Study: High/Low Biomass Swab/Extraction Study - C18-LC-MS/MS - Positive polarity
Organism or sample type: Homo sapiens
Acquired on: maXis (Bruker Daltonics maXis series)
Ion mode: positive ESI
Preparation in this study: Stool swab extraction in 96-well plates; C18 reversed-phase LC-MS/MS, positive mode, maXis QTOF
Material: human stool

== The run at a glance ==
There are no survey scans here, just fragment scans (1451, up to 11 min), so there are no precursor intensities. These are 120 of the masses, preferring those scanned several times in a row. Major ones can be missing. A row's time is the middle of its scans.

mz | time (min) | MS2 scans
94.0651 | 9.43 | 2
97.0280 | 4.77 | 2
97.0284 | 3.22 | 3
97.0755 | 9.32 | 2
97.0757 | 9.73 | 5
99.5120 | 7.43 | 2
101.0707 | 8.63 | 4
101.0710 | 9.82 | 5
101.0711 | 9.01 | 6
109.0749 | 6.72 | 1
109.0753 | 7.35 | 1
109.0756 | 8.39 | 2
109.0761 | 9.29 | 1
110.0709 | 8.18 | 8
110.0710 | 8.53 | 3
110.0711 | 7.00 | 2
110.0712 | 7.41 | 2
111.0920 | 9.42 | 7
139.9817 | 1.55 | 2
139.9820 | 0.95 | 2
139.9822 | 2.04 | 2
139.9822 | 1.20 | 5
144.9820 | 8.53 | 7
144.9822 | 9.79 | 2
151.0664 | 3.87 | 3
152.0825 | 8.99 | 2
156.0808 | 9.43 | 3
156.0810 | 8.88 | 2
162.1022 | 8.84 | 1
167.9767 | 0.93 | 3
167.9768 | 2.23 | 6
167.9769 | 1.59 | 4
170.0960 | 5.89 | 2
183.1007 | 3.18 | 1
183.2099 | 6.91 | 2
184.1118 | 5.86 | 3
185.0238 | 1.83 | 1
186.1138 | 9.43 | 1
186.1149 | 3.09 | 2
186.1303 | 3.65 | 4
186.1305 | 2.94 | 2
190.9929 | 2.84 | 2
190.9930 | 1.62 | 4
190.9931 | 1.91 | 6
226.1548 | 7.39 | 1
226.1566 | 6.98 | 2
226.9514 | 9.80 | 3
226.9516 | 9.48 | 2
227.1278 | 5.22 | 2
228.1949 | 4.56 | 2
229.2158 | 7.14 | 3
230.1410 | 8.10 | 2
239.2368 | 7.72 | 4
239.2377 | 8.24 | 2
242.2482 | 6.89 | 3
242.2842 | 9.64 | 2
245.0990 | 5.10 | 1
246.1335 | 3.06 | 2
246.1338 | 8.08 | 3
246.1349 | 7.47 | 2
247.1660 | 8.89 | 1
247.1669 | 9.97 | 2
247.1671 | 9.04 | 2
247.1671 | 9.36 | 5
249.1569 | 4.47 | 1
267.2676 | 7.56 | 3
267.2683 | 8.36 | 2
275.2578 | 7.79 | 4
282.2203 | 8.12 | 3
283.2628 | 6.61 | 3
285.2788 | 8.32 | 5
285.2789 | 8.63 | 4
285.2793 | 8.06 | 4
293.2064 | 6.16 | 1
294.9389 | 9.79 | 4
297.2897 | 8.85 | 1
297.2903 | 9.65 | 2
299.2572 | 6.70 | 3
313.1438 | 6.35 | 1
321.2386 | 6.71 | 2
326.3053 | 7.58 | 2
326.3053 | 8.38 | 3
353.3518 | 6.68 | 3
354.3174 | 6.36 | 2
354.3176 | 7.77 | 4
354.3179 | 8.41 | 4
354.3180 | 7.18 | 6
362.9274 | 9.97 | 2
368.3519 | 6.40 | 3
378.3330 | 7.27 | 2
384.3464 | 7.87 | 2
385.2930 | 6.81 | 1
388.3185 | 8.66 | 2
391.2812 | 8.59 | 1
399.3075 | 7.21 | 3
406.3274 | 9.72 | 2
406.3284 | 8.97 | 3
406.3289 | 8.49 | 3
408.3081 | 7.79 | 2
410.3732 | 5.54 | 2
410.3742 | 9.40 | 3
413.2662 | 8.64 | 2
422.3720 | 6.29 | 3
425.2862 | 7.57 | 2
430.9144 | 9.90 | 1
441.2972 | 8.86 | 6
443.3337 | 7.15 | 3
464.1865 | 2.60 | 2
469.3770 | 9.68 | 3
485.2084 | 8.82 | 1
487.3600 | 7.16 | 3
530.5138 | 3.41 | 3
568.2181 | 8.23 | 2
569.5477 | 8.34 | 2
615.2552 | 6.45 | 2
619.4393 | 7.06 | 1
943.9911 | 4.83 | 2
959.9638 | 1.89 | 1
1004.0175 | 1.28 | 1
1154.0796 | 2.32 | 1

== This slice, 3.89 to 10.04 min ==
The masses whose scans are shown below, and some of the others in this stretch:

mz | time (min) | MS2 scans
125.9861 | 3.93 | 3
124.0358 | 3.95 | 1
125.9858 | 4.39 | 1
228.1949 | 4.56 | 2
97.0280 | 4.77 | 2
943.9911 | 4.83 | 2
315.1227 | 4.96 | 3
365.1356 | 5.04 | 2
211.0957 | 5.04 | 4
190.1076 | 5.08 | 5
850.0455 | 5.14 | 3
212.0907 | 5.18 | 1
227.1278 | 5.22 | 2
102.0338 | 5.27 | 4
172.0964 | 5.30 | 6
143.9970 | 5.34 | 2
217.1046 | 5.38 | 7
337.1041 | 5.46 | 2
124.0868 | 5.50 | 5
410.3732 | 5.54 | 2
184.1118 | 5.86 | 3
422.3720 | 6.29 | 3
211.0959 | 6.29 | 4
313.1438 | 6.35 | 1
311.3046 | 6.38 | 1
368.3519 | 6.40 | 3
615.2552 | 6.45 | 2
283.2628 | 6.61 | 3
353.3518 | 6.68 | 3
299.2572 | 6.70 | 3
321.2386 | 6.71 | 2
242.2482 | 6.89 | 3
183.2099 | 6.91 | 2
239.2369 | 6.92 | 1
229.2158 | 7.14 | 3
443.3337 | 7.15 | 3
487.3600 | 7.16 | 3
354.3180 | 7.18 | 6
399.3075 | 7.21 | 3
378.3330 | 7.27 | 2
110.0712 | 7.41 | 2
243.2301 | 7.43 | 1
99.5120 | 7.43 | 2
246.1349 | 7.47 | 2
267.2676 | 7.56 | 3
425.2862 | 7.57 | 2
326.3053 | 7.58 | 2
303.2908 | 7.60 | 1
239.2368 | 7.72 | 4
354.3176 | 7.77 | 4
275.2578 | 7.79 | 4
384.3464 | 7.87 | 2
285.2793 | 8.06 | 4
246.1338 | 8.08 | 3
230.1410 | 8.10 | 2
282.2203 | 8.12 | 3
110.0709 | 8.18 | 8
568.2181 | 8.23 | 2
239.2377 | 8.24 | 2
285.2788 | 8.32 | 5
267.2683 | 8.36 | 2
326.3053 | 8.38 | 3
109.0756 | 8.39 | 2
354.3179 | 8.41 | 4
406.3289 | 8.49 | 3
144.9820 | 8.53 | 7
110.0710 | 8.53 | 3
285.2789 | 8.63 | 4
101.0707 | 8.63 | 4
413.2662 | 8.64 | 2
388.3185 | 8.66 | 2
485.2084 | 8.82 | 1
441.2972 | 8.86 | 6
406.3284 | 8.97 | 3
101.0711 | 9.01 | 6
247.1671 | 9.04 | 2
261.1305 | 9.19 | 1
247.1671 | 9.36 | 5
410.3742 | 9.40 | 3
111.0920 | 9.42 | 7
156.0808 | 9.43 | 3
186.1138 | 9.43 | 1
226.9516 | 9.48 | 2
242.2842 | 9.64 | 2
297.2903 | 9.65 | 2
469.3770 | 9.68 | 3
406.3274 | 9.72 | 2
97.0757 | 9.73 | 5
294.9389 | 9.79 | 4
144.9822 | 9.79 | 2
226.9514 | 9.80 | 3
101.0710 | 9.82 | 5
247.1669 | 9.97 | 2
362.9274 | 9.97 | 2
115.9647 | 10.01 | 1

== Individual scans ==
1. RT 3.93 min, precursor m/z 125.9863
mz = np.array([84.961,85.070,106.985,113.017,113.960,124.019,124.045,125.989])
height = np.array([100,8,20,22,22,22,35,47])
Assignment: Likely inorganic or metal-containing ion. This scan alone may not settle the call.

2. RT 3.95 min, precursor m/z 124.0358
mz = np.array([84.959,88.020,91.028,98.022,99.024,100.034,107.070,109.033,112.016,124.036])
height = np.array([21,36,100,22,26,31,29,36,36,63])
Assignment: No formula scored well. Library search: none.

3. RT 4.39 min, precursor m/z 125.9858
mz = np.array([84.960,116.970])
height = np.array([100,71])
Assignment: Likely inorganic or metal-containing ion.

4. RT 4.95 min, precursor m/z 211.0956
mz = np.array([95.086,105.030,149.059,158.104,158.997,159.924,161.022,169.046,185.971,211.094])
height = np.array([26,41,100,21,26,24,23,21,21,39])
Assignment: Ion formula C11H15O4+; adduct and structure open. This scan alone may not settle the call. Much of the strong signal is not assigned to this ion.

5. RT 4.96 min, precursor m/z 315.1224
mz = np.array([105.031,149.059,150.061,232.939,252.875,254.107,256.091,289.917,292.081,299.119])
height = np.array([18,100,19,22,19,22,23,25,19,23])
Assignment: Best ion formula, uncertain: C18H19O5+. This scan alone may not settle the call. Much of the strong signal is not assigned to this ion.

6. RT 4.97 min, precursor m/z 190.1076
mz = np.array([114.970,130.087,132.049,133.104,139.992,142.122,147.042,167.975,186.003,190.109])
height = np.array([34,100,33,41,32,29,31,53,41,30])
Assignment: Best ion formula, uncertain: C8H16NO4+. This scan alone may not settle the call. Much of the strong signal is not assigned to this ion.

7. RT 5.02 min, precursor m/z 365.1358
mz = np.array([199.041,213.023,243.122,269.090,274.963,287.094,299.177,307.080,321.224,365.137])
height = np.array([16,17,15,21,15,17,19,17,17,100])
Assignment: Best ion formula, uncertain: C20H22NaO5+. Another ion of the same compound would help confirm this. Much of the strong signal is not assigned to this ion.

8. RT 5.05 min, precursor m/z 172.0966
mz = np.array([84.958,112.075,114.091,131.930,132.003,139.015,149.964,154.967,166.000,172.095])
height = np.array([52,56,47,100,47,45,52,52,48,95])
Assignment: Best ion formula, uncertain: C8H14NO3+. Another ion of the same compound would help confirm this. Much of the strong signal is not assigned to this ion.

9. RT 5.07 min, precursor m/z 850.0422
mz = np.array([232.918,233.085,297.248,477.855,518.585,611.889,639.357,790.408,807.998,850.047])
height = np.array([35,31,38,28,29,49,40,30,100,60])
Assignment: Neutral losses: C3H6 to 807.998. No formula scored well. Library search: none.

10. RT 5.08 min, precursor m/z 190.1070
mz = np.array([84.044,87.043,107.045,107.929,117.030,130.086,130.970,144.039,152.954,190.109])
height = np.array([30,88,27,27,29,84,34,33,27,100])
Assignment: Best ion formula, uncertain: C8H16NO4+. This scan alone may not settle the call. Much of the strong signal is not assigned to this ion.

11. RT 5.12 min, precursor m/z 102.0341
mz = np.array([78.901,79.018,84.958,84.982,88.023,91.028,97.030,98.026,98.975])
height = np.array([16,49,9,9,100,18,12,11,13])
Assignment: No formula scored well. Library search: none.

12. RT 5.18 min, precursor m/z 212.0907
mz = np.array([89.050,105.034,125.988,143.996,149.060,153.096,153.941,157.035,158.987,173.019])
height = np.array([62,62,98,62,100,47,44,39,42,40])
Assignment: Best ion formula, uncertain: C8H15NNaO4+. Another ion of the same compound would help confirm this. Much of the strong signal is not assigned to this ion.

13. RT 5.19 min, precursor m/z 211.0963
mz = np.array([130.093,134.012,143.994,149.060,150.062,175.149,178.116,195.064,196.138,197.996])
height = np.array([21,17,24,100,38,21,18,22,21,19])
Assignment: Best ion formula, uncertain: C11H15O4+. This scan alone may not settle the call. Much of the strong signal is not assigned to this ion.

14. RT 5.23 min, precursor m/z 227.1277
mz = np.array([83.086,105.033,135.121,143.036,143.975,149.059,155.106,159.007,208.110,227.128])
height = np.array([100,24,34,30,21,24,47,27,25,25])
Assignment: Best ion formula, uncertain: C12H19O4+. Much of the strong signal is not assigned to this ion.

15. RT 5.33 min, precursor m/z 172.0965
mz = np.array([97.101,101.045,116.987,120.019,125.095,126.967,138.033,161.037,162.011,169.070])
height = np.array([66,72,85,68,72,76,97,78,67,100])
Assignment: Fragments with one fitting formula: 97.101 C7H13+. No formula scored well. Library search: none.

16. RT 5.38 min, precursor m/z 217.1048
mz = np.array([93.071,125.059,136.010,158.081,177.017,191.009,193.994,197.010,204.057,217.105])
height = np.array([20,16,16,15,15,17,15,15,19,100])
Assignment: Fragments with one fitting formula: 93.071 C7H9+. No formula scored well. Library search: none.

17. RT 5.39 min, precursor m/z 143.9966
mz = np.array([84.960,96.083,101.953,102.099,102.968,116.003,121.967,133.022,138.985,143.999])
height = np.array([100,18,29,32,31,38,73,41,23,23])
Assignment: Likely inorganic or metal-containing ion. This scan alone may not settle the call.

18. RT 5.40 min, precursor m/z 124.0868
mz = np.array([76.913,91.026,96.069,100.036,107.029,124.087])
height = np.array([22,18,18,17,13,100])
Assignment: Ion formula C6H10N3+; adduct and structure open. This scan alone may not settle the call.

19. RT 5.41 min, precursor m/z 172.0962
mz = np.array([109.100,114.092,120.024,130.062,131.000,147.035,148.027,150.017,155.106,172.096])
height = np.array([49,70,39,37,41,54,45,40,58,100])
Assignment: Best ion formula, uncertain: C8H14NO3+. This scan alone may not settle the call.

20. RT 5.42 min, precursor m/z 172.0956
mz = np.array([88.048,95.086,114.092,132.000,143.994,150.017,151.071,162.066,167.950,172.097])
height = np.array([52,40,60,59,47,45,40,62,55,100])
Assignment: Best ion formula, uncertain: C8H14NO3+. This scan alone may not settle the call.

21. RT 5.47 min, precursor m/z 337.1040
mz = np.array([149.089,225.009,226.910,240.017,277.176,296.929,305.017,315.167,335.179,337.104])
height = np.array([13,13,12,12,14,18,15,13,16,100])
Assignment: Best ion formula, uncertain: C18H18NaO5+. Another ion of the same compound would help confirm this. Much of the strong signal is not assigned to this ion.

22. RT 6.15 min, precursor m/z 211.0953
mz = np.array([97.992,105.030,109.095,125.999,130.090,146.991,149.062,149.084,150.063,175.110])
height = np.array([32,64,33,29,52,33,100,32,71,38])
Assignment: Best ion formula, uncertain: C11H15O4+. This scan alone may not settle the call. Much of the strong signal is not assigned to this ion.

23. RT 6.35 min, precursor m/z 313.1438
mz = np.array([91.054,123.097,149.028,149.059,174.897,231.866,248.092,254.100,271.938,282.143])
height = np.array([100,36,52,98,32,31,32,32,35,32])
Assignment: Best ion formula, uncertain: C19H21O4+. Much of the strong signal is not assigned to this ion.

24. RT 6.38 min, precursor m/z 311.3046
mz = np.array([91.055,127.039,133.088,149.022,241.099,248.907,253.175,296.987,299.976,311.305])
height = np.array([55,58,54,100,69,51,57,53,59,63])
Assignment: Fragments with one fitting formula: 91.055 C7H7+. Commonly read as 91.055 (benzyl or tropylium), though other structures fit. No formula scored well. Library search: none.

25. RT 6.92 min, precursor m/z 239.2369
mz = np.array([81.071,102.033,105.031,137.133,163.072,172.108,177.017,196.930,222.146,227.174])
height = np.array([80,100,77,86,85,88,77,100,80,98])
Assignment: Fragments with one fitting formula: 137.133 C10H17+, 81.071 C6H9+. No formula scored well. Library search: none.

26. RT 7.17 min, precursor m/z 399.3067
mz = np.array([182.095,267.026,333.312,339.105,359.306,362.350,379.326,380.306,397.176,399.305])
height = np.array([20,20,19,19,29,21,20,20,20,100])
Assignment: Best ion formula, uncertain: C21H44NaO5+. Another ion of the same compound would help confirm this. Much of the strong signal is not assigned to this ion.

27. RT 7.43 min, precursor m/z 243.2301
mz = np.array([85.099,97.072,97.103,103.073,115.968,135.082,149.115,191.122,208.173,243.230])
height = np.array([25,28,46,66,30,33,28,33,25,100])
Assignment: Best ion formula, uncertain: C15H31O2+. This scan alone may not settle the call. Much of the strong signal is not assigned to this ion.

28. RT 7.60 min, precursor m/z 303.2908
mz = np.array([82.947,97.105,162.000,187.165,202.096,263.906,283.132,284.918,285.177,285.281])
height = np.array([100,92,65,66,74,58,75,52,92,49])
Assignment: Best ion formula, uncertain: C18H39O3+. Another ion of the same compound would help confirm this. Much of the strong signal is not assigned to this ion.

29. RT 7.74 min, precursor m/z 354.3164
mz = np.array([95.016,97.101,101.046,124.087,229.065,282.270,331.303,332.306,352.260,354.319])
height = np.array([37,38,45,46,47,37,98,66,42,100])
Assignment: Fragments with one fitting formula: 97.101 C7H13+. No formula scored well. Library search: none.

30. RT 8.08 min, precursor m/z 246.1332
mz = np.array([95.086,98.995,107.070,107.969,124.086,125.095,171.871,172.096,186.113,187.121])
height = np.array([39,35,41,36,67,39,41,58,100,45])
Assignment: Neutral losses: C2H4O2 to 186.113. Fragments with one fitting formula: 107.070 C4H11O3+, 95.086 C7H11+. No formula scored well. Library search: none.

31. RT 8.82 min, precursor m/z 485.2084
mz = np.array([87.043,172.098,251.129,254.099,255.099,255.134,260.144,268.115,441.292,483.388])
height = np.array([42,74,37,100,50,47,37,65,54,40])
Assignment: Best ion formula, uncertain: C20H34N2NaO10+. Another ion of the same compound would help confirm this.
Peaks: 87.043 = C4H7O2+; 172.098 = C8H14NO3+; 251.129 = C14H19O4+; 260.144 = C19H18N+; 268.115 = C11H19NNaO5+

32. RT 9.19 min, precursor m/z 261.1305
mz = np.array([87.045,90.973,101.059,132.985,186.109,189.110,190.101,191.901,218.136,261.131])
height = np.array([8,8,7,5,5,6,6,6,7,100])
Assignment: No formula scored well. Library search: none.

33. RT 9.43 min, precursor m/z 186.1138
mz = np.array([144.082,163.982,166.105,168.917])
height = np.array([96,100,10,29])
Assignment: Best ion formula, uncertain: C9H16NO3+. Another ion of the same compound would help confirm this.

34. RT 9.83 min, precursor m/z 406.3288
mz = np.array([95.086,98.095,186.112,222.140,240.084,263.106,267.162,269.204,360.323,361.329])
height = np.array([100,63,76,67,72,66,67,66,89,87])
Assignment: Neutral losses: CH2O2 to 360.323. Fragments with one fitting formula: 95.086 C7H11+. No formula scored well. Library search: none.

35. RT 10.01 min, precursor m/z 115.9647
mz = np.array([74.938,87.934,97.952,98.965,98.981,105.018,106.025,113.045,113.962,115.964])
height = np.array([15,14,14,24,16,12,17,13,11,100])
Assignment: Neutral losses: C2H4 to 87.934. No formula scored well. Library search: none.

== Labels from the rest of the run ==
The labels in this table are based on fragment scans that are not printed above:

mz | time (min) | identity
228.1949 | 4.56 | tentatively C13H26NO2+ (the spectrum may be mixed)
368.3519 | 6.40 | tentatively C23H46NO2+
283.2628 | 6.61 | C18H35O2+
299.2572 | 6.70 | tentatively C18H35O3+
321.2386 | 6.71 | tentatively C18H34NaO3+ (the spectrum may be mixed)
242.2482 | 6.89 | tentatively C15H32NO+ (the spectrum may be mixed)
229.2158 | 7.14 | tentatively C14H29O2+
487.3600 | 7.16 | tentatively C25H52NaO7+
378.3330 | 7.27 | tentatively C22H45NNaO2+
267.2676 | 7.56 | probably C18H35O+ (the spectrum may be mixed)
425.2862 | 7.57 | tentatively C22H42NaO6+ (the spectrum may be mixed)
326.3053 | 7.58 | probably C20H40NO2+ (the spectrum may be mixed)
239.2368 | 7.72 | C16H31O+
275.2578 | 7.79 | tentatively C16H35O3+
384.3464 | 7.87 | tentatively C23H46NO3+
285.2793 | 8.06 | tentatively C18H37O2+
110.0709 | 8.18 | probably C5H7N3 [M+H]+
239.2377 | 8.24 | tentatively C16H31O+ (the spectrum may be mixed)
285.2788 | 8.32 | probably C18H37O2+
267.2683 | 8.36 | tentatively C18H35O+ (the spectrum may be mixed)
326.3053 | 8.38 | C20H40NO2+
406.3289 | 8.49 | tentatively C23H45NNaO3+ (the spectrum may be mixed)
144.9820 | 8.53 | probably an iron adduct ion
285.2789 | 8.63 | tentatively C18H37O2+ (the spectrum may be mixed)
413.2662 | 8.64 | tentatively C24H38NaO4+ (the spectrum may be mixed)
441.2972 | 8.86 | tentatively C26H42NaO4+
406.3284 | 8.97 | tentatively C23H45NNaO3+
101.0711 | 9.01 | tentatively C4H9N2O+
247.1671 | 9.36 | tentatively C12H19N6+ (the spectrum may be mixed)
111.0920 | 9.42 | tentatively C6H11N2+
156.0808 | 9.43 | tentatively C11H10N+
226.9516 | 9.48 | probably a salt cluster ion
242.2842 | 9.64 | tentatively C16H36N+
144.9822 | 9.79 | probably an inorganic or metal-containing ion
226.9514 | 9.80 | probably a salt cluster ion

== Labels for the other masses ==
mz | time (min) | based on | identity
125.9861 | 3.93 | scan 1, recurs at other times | probably an inorganic or metal-containing ion (perhaps background, or a peak's tail)
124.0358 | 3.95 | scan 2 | unknown
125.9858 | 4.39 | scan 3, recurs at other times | probably an inorganic or metal-containing ion (perhaps background, or a peak's tail)
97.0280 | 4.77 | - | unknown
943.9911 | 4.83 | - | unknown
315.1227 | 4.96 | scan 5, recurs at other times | tentatively C18H19O5+ (the spectrum may be mixed) (perhaps background, or a peak's tail)
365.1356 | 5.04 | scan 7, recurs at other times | tentatively C20H22NaO5+ (the spectrum may be mixed) (perhaps background, or a peak's tail)
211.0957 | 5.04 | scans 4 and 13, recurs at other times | probably C11H15O4+ (the spectrum may be mixed) (perhaps background, or a peak's tail)
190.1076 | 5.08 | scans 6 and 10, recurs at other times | tentatively C8H16NO4+ (the spectrum may be mixed) (perhaps background, or a peak's tail)
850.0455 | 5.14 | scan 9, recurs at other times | unknown (perhaps background, or a peak's tail)
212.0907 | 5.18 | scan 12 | tentatively C8H15NNaO4+ (the spectrum may be mixed)
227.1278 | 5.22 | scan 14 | tentatively C12H19O4+ (the spectrum may be mixed)
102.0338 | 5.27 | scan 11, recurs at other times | unknown (perhaps background, or a peak's tail)
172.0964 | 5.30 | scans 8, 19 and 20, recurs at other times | tentatively C8H14NO3+ (the spectrum may be mixed) (perhaps background, or a peak's tail)
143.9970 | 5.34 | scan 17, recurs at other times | probably an inorganic or metal-containing ion (perhaps background, or a peak's tail)
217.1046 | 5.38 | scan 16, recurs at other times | unknown (perhaps background, or a peak's tail)
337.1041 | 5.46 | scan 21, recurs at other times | tentatively C18H18NaO5+ (the spectrum may be mixed) (perhaps background, or a peak's tail)
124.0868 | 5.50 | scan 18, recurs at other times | probably C6H10N3+ (perhaps background, or a peak's tail)
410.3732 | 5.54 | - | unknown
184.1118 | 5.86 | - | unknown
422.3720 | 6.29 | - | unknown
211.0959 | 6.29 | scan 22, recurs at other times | tentatively C11H15O4+ (the spectrum may be mixed) (perhaps background, or a peak's tail)
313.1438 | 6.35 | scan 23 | tentatively C19H21O4+ (the spectrum may be mixed)
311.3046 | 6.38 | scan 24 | unknown
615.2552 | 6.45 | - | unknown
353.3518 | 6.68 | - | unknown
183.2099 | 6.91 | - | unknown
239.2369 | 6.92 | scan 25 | unknown
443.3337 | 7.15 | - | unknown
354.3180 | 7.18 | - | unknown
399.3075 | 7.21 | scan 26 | tentatively C21H44NaO5+ (the spectrum may be mixed)
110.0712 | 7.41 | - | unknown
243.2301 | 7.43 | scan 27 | tentatively C15H31O2+ (the spectrum may be mixed)
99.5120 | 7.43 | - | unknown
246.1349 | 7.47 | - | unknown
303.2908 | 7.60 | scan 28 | tentatively C18H39O3+ (the spectrum may be mixed)
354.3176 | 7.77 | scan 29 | unknown
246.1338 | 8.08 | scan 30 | unknown
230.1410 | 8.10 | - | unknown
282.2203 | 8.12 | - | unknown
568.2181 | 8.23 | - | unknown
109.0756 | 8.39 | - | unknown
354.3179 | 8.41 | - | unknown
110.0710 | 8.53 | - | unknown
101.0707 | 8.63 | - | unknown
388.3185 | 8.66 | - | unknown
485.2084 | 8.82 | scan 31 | tentatively C20H34N2NaO10+
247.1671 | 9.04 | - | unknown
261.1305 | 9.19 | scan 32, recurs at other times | unknown (perhaps background, or a peak's tail)
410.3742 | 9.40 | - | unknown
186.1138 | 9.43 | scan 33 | tentatively C9H16NO3+
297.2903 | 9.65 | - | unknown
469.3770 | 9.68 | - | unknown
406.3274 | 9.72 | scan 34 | unknown
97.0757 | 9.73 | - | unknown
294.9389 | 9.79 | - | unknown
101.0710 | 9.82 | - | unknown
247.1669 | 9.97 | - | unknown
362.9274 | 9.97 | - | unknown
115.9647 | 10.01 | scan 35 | unknown